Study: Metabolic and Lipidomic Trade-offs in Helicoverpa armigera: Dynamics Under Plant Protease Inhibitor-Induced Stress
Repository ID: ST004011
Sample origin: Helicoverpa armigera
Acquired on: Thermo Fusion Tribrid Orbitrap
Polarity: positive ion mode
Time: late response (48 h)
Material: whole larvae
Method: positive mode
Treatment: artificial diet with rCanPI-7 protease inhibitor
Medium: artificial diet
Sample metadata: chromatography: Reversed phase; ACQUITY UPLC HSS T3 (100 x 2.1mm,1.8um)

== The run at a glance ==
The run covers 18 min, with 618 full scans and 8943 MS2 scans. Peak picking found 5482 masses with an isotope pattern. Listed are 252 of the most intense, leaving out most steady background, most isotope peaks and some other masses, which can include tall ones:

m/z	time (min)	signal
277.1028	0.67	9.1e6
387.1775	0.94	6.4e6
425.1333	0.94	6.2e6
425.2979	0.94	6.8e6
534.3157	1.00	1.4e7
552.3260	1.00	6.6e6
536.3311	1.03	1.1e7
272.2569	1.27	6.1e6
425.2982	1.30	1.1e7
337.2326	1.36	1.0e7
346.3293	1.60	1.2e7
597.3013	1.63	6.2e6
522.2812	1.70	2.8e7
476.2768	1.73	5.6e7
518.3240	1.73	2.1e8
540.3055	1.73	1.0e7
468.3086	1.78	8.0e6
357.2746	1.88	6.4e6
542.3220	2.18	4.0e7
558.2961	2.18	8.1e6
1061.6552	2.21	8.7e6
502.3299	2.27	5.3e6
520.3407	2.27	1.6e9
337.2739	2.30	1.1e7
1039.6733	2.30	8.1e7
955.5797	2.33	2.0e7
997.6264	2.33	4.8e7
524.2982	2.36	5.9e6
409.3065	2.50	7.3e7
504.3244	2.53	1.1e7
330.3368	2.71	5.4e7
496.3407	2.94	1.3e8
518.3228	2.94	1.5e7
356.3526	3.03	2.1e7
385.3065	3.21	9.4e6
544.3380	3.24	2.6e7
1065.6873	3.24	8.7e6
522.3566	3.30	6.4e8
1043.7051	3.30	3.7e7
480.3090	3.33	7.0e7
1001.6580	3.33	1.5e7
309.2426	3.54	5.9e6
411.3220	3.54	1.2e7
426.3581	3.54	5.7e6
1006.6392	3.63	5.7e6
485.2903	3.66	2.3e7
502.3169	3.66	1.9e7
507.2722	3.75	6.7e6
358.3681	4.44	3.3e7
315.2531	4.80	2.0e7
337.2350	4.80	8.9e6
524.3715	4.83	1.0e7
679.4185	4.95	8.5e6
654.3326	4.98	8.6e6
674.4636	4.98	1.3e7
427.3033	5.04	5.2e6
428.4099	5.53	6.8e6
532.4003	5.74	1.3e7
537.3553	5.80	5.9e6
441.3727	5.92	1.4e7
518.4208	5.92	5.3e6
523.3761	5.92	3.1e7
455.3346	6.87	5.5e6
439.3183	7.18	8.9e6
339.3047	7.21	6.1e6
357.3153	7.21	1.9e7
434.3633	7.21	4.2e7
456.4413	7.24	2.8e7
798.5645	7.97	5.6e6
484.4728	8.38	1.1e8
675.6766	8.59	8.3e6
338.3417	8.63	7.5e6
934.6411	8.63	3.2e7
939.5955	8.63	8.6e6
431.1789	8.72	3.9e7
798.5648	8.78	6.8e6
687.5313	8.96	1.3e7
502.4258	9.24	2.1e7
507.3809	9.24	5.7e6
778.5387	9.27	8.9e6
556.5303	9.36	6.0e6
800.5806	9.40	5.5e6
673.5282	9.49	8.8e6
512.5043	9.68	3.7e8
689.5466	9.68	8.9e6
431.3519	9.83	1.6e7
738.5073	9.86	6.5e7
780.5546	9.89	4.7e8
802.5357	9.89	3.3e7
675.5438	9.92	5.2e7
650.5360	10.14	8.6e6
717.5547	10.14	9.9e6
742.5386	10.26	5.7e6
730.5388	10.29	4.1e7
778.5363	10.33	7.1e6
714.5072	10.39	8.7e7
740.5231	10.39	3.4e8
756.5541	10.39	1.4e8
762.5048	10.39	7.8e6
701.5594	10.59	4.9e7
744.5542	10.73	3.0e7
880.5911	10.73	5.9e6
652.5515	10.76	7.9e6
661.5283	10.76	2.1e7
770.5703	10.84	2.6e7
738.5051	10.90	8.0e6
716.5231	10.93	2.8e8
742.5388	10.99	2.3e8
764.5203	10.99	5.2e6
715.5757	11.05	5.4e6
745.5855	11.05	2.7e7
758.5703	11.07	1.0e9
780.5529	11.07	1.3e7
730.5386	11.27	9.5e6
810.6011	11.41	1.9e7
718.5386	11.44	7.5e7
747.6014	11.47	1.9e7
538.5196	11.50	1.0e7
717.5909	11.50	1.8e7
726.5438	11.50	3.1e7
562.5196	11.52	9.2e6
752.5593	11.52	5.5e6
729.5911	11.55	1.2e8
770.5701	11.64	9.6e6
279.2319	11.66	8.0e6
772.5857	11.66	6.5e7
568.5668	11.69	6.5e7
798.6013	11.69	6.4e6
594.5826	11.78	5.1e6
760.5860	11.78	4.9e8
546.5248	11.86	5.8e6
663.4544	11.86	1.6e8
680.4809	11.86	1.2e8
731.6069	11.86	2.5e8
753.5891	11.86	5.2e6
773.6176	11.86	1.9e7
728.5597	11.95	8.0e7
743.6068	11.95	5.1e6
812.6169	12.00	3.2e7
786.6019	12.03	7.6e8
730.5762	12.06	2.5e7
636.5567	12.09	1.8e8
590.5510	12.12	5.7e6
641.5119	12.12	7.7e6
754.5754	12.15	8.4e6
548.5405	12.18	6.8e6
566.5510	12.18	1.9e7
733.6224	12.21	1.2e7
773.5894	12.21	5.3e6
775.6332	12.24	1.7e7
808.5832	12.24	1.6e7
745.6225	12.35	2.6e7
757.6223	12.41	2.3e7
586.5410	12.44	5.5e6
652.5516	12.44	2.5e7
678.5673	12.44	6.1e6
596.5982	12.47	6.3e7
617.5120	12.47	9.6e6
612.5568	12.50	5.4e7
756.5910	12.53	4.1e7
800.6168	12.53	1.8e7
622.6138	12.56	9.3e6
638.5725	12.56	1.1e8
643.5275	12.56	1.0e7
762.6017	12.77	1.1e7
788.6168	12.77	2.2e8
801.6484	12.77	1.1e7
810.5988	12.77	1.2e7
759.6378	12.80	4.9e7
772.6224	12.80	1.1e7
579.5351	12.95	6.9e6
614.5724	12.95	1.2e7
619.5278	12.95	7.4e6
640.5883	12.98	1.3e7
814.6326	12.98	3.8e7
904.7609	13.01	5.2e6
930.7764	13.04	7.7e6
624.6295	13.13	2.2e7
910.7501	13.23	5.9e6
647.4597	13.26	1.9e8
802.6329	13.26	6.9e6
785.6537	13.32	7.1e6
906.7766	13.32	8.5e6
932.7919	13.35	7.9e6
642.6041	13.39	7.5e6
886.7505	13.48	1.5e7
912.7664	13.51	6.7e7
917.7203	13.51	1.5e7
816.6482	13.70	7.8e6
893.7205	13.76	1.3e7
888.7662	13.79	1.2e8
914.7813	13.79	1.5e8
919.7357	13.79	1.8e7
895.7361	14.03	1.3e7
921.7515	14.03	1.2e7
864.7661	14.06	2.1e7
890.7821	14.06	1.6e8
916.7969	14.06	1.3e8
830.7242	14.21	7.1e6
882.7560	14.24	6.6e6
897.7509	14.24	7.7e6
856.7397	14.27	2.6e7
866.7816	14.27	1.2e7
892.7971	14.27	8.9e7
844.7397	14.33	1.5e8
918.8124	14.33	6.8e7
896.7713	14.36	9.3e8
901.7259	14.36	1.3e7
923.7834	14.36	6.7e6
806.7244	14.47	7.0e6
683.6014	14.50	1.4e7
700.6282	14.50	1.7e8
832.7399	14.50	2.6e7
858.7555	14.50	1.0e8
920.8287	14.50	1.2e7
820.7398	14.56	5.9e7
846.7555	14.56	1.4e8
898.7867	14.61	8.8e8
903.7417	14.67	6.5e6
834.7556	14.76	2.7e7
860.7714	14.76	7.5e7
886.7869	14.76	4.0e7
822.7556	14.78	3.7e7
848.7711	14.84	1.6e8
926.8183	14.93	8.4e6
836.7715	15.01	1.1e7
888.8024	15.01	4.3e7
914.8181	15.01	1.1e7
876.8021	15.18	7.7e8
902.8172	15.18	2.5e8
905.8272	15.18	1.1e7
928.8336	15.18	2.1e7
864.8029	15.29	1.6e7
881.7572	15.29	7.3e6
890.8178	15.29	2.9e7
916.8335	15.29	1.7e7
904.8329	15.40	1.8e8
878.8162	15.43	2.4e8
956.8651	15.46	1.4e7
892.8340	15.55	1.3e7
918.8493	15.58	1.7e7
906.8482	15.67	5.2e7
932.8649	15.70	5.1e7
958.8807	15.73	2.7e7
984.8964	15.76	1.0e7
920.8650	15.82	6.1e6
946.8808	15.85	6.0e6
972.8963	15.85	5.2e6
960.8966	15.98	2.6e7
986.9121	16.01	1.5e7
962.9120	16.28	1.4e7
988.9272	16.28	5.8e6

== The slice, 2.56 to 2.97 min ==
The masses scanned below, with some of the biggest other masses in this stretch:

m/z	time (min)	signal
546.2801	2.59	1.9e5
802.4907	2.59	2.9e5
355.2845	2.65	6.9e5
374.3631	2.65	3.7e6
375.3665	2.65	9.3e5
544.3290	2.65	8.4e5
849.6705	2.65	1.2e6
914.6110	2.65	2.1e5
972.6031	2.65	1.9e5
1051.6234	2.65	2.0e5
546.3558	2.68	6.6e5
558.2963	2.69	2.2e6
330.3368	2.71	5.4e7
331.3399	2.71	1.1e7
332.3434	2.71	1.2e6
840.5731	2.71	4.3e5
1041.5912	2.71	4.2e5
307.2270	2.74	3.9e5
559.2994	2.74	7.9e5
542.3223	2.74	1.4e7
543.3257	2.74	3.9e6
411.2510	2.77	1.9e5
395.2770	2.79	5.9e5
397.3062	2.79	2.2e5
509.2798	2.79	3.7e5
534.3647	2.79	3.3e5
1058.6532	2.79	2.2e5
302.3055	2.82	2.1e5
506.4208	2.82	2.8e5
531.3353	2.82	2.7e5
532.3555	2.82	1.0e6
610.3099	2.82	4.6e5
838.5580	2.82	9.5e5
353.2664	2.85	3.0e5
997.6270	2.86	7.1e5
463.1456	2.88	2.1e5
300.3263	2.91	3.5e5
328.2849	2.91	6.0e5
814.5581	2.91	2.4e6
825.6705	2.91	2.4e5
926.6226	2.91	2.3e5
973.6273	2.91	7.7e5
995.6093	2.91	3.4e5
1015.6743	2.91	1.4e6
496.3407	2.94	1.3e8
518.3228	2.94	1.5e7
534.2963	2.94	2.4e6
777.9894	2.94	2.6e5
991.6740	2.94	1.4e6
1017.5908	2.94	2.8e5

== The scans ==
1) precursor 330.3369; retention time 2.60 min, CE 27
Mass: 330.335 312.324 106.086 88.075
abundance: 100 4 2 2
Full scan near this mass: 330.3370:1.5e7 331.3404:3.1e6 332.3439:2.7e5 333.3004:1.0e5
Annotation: Composition C20H44NO2+; not identified further. Confidence 1.00.
Peaks: m/z 312.324 C20H42NO+ (H2O lost); m/z 330.335 precursor

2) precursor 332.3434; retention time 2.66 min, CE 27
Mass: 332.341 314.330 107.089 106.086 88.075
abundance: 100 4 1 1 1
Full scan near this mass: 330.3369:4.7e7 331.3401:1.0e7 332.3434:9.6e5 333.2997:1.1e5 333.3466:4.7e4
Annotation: Tentative composition C20H44NO2+. What was isolated is the M+2 isotope of that ion.

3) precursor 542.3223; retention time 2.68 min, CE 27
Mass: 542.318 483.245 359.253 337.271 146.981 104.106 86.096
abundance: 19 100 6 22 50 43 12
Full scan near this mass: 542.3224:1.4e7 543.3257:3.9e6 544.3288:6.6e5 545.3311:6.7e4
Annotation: Likely formula C26H50NO7P ([M+Na]+, ion C26H50NNaO7P+). Confidence 0.97. Likely class: Glycerophospholipids.
Peaks: m/z 86.096 C5H12N+; m/z 104.106 C5H14NO+; m/z 146.981 C2H5NaO4P+; m/z 337.271 C21H37O3+; m/z 359.253 C21H36NaO3+ (C5H14NO4P lost); m/z 483.245 C23H41NaO7P+ (C3H9N lost); m/z 542.318 precursor

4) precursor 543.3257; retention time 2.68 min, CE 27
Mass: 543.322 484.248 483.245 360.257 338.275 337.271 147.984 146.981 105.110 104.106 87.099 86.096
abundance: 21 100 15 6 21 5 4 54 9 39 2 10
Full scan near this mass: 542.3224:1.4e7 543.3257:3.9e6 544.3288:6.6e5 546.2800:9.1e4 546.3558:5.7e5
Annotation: Composition C26H50NNaO7P+; not identified further. What was isolated is the M+1 isotope of that ion.

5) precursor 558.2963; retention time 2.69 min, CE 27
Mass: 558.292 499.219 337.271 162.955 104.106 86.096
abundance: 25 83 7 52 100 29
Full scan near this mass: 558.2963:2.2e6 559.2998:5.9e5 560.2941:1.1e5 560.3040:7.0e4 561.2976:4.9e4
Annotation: Probably LPC 18:2, C26H50NO7P, as [M+K]+. Confidence 0.80.
Peaks: m/z 86.096 C5H12N+; m/z 104.106 C5H14NO+; m/z 162.955 C2H5KO4P+; m/z 337.271 C21H37O3+; m/z 499.219 C23H41KO7P+ (C3H9N lost); m/z 558.292 precursor

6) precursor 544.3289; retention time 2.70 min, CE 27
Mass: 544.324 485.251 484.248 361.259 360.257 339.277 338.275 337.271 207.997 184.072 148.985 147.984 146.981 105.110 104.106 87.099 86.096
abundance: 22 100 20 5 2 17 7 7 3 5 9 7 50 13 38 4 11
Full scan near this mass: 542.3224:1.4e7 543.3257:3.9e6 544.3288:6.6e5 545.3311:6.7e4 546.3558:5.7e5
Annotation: Tentative composition C26H50NNaO7P+. What was isolated is the M+2 isotope of that ion.

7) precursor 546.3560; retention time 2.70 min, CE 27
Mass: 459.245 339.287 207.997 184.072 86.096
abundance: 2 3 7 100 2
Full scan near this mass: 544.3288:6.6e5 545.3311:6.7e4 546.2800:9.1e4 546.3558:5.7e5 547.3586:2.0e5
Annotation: Likely formula C28H52NO7P ([M+H]+, ion C28H53NO7P+). Confidence 0.81. Likely class: Glycerophospholipids.
Peaks: m/z 184.072 C5H15NO4P+

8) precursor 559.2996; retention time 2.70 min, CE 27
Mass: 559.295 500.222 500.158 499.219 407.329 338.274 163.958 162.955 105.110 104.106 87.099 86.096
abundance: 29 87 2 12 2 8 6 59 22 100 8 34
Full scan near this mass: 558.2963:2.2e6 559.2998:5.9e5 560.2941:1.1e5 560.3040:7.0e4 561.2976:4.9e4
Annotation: Probably LPC 18:2, C26H50NO7P, as [M+K]+. What was isolated is the M+1 isotope of that ion. Confidence 0.75.

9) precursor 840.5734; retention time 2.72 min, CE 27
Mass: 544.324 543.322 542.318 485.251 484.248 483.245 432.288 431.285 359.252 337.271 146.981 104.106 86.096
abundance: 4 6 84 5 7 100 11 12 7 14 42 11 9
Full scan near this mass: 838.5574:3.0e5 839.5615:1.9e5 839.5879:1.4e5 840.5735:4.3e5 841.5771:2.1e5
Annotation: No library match. No formula scored well. Low-mass fragments fit 104.106 C5H14NO+, 86.096 C5H12N+.

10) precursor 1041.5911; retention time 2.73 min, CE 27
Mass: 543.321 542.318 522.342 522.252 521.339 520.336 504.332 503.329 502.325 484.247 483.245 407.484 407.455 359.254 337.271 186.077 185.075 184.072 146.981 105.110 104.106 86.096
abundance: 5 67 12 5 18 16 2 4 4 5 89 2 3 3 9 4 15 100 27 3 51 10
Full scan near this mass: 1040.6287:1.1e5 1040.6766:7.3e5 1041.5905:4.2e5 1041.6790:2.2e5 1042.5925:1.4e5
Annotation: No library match. No formula scored well. Low-mass fragments fit 104.106 C5H14NO+, 86.096 C5H12N+. Commonly read as 104.106 (choline), though other structures fit.

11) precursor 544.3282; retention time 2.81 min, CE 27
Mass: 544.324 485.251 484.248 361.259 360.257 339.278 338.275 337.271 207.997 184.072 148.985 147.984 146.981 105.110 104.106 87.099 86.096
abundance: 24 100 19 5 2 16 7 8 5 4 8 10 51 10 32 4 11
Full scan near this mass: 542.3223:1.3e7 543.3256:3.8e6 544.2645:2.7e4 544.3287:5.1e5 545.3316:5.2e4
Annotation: Tentative composition C26H50NNaO7P+. What was isolated is the M+2 isotope of that ion.

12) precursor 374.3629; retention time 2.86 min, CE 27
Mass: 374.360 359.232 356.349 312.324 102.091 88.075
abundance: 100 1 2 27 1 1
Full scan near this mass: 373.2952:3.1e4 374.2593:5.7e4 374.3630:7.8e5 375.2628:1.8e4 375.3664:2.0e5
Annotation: [M+H]+ of C22H47NO3; a weak lead is 2-[hexadecyl-[2-(2-hydroxyethoxy)ethyl]amino]ethanol, CCCCCCCCCCCCCCCCN(CCO)CCOCCO or something close to it. Confidence 0.60. Likely class: Organonitrogen compounds.
Peaks: m/z 88.075 C4H10NO+; m/z 312.324 C20H42NO+ (C2H6O2 lost); m/z 356.349 C22H46NO2+ (H2O lost); m/z 374.360 precursor

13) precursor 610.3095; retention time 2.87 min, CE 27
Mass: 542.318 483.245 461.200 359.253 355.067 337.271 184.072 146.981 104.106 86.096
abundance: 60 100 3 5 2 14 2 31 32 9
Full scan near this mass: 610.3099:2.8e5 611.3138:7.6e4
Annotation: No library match. No formula scored well. Low-mass fragments fit 104.106 C5H14NO+, 86.096 C5H12N+. Commonly read as 104.106 (choline), though other structures fit.

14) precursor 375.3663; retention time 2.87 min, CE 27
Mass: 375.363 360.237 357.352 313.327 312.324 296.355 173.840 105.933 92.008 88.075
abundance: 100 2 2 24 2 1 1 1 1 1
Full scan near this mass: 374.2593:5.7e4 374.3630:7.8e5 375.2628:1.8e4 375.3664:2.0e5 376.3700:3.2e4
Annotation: Composition C22H48NO3+; not identified further. What was isolated is the M+1 isotope of that ion.

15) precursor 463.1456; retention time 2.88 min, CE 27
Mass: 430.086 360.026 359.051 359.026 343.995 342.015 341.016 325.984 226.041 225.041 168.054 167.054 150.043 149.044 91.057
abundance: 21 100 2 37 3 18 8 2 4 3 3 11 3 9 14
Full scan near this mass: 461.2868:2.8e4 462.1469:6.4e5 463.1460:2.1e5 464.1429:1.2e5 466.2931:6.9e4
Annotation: Reads as siloxane background ion. A better scan would help confirm this. Confidence 0.93.

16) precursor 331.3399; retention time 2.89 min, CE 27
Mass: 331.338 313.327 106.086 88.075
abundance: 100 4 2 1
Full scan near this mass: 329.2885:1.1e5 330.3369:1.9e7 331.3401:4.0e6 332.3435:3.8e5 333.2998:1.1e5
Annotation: Composition C20H44NO2+; not identified further. What was isolated is the M+1 isotope of that ion.

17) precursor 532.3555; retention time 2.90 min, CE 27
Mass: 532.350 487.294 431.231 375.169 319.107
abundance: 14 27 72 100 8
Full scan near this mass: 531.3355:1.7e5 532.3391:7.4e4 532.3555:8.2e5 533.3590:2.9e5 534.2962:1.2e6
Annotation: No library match. Formula candidates: C31H51NO4P+, score 0.47. Losses from the precursor: C2H7N to 487.294.

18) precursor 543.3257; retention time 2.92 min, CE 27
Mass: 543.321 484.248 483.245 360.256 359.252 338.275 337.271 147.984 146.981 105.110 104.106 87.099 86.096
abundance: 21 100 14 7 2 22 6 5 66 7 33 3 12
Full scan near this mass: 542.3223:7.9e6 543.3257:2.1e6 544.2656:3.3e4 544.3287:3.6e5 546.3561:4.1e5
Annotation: Composition C26H50NNaO7P+; not identified further. Confidence 0.97. Likely class: Glycerophospholipids. What was isolated is the M+1 isotope of that ion.

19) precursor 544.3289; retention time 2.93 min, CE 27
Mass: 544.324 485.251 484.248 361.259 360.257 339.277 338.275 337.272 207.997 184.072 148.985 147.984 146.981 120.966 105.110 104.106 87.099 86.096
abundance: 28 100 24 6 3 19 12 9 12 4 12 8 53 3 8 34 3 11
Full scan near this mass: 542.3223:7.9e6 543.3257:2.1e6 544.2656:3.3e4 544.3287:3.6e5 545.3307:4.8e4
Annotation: Tentative composition C26H50NNaO7P+. What was isolated is the M+2 isotope of that ion.

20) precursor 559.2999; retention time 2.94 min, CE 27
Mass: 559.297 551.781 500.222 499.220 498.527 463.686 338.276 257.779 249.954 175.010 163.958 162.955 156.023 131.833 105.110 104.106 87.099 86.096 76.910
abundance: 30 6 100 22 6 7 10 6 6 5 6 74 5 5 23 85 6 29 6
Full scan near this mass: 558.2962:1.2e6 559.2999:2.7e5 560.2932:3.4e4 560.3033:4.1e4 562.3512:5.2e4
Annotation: Tentative composition C26H50KNO7P+. Confidence 0.78. Likely class: Glycerophospholipids. What was isolated is the M+1 isotope of that ion.

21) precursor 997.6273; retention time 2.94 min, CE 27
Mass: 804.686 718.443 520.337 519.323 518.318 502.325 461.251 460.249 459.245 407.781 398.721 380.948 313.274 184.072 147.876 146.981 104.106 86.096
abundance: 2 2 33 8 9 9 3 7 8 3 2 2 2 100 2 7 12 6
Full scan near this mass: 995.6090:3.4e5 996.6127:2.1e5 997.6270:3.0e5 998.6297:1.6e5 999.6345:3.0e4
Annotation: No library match. No formula scored well. Low-mass fragments fit 104.106 C5H14NO+, 86.096 C5H12N+.

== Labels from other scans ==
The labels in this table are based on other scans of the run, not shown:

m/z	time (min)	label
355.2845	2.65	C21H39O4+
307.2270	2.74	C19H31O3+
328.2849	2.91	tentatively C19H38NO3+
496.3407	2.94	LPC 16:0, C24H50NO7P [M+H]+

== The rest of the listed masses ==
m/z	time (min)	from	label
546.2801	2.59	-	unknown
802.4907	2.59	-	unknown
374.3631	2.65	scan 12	tentatively 2-[hexadecyl-[2-(2-hydroxyethoxy)ethyl]amino]ethanol or an isomer, C22H47NO3 [M+H]+, usually a lab contaminant
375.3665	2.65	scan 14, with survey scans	probably an isotope peak of 374.3631
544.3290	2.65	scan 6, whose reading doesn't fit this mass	unknown
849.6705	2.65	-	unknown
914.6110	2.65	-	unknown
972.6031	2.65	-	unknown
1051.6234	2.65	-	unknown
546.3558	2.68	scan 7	probably C28H52NO7P [M+H]+
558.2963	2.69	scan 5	likely LPC 18:2, C26H50NO7P [M+K]+
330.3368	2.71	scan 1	C20H44NO2+
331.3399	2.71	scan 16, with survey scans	probably an isotope peak of 330.3368
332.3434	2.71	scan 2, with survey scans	probably an isotope peak of 330.3368
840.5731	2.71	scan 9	unknown
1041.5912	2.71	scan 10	unknown
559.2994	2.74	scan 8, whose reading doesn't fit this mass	unknown
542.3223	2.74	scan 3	probably C26H50NO7P [M+Na]+
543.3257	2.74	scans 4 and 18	perhaps an isotope peak of C26H50NNaO7P+
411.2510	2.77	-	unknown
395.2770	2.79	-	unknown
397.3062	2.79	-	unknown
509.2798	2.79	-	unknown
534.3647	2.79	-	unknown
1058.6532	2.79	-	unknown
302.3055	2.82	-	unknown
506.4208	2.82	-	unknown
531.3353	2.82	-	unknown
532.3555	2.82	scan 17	unknown
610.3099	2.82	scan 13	unknown
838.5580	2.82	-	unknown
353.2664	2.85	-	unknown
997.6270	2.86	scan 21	unknown
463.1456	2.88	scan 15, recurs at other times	probably a siloxane background ion (perhaps background, or a peak's tail)
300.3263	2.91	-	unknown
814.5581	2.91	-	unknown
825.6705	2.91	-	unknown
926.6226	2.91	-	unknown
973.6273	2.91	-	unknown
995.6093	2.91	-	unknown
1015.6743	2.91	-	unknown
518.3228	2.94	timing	probably [M+Na]+ of the molecule that gives 496.3407 (LPC 16:0)
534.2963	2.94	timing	probably [M+K]+ of the molecule that gives 496.3407 (LPC 16:0)
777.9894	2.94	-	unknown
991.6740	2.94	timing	probably [2M+H]+ of the molecule that gives 496.3407 (LPC 16:0)
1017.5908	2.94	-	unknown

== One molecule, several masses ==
- At 2.94 min, 4 masses probably come from one molecule, LPC 16:0 (C24H50NO7P): 496.3407 [M+H]+, 518.3228 [M+Na]+, 534.2963 [M+K]+ and 991.6740 [2M+H]+.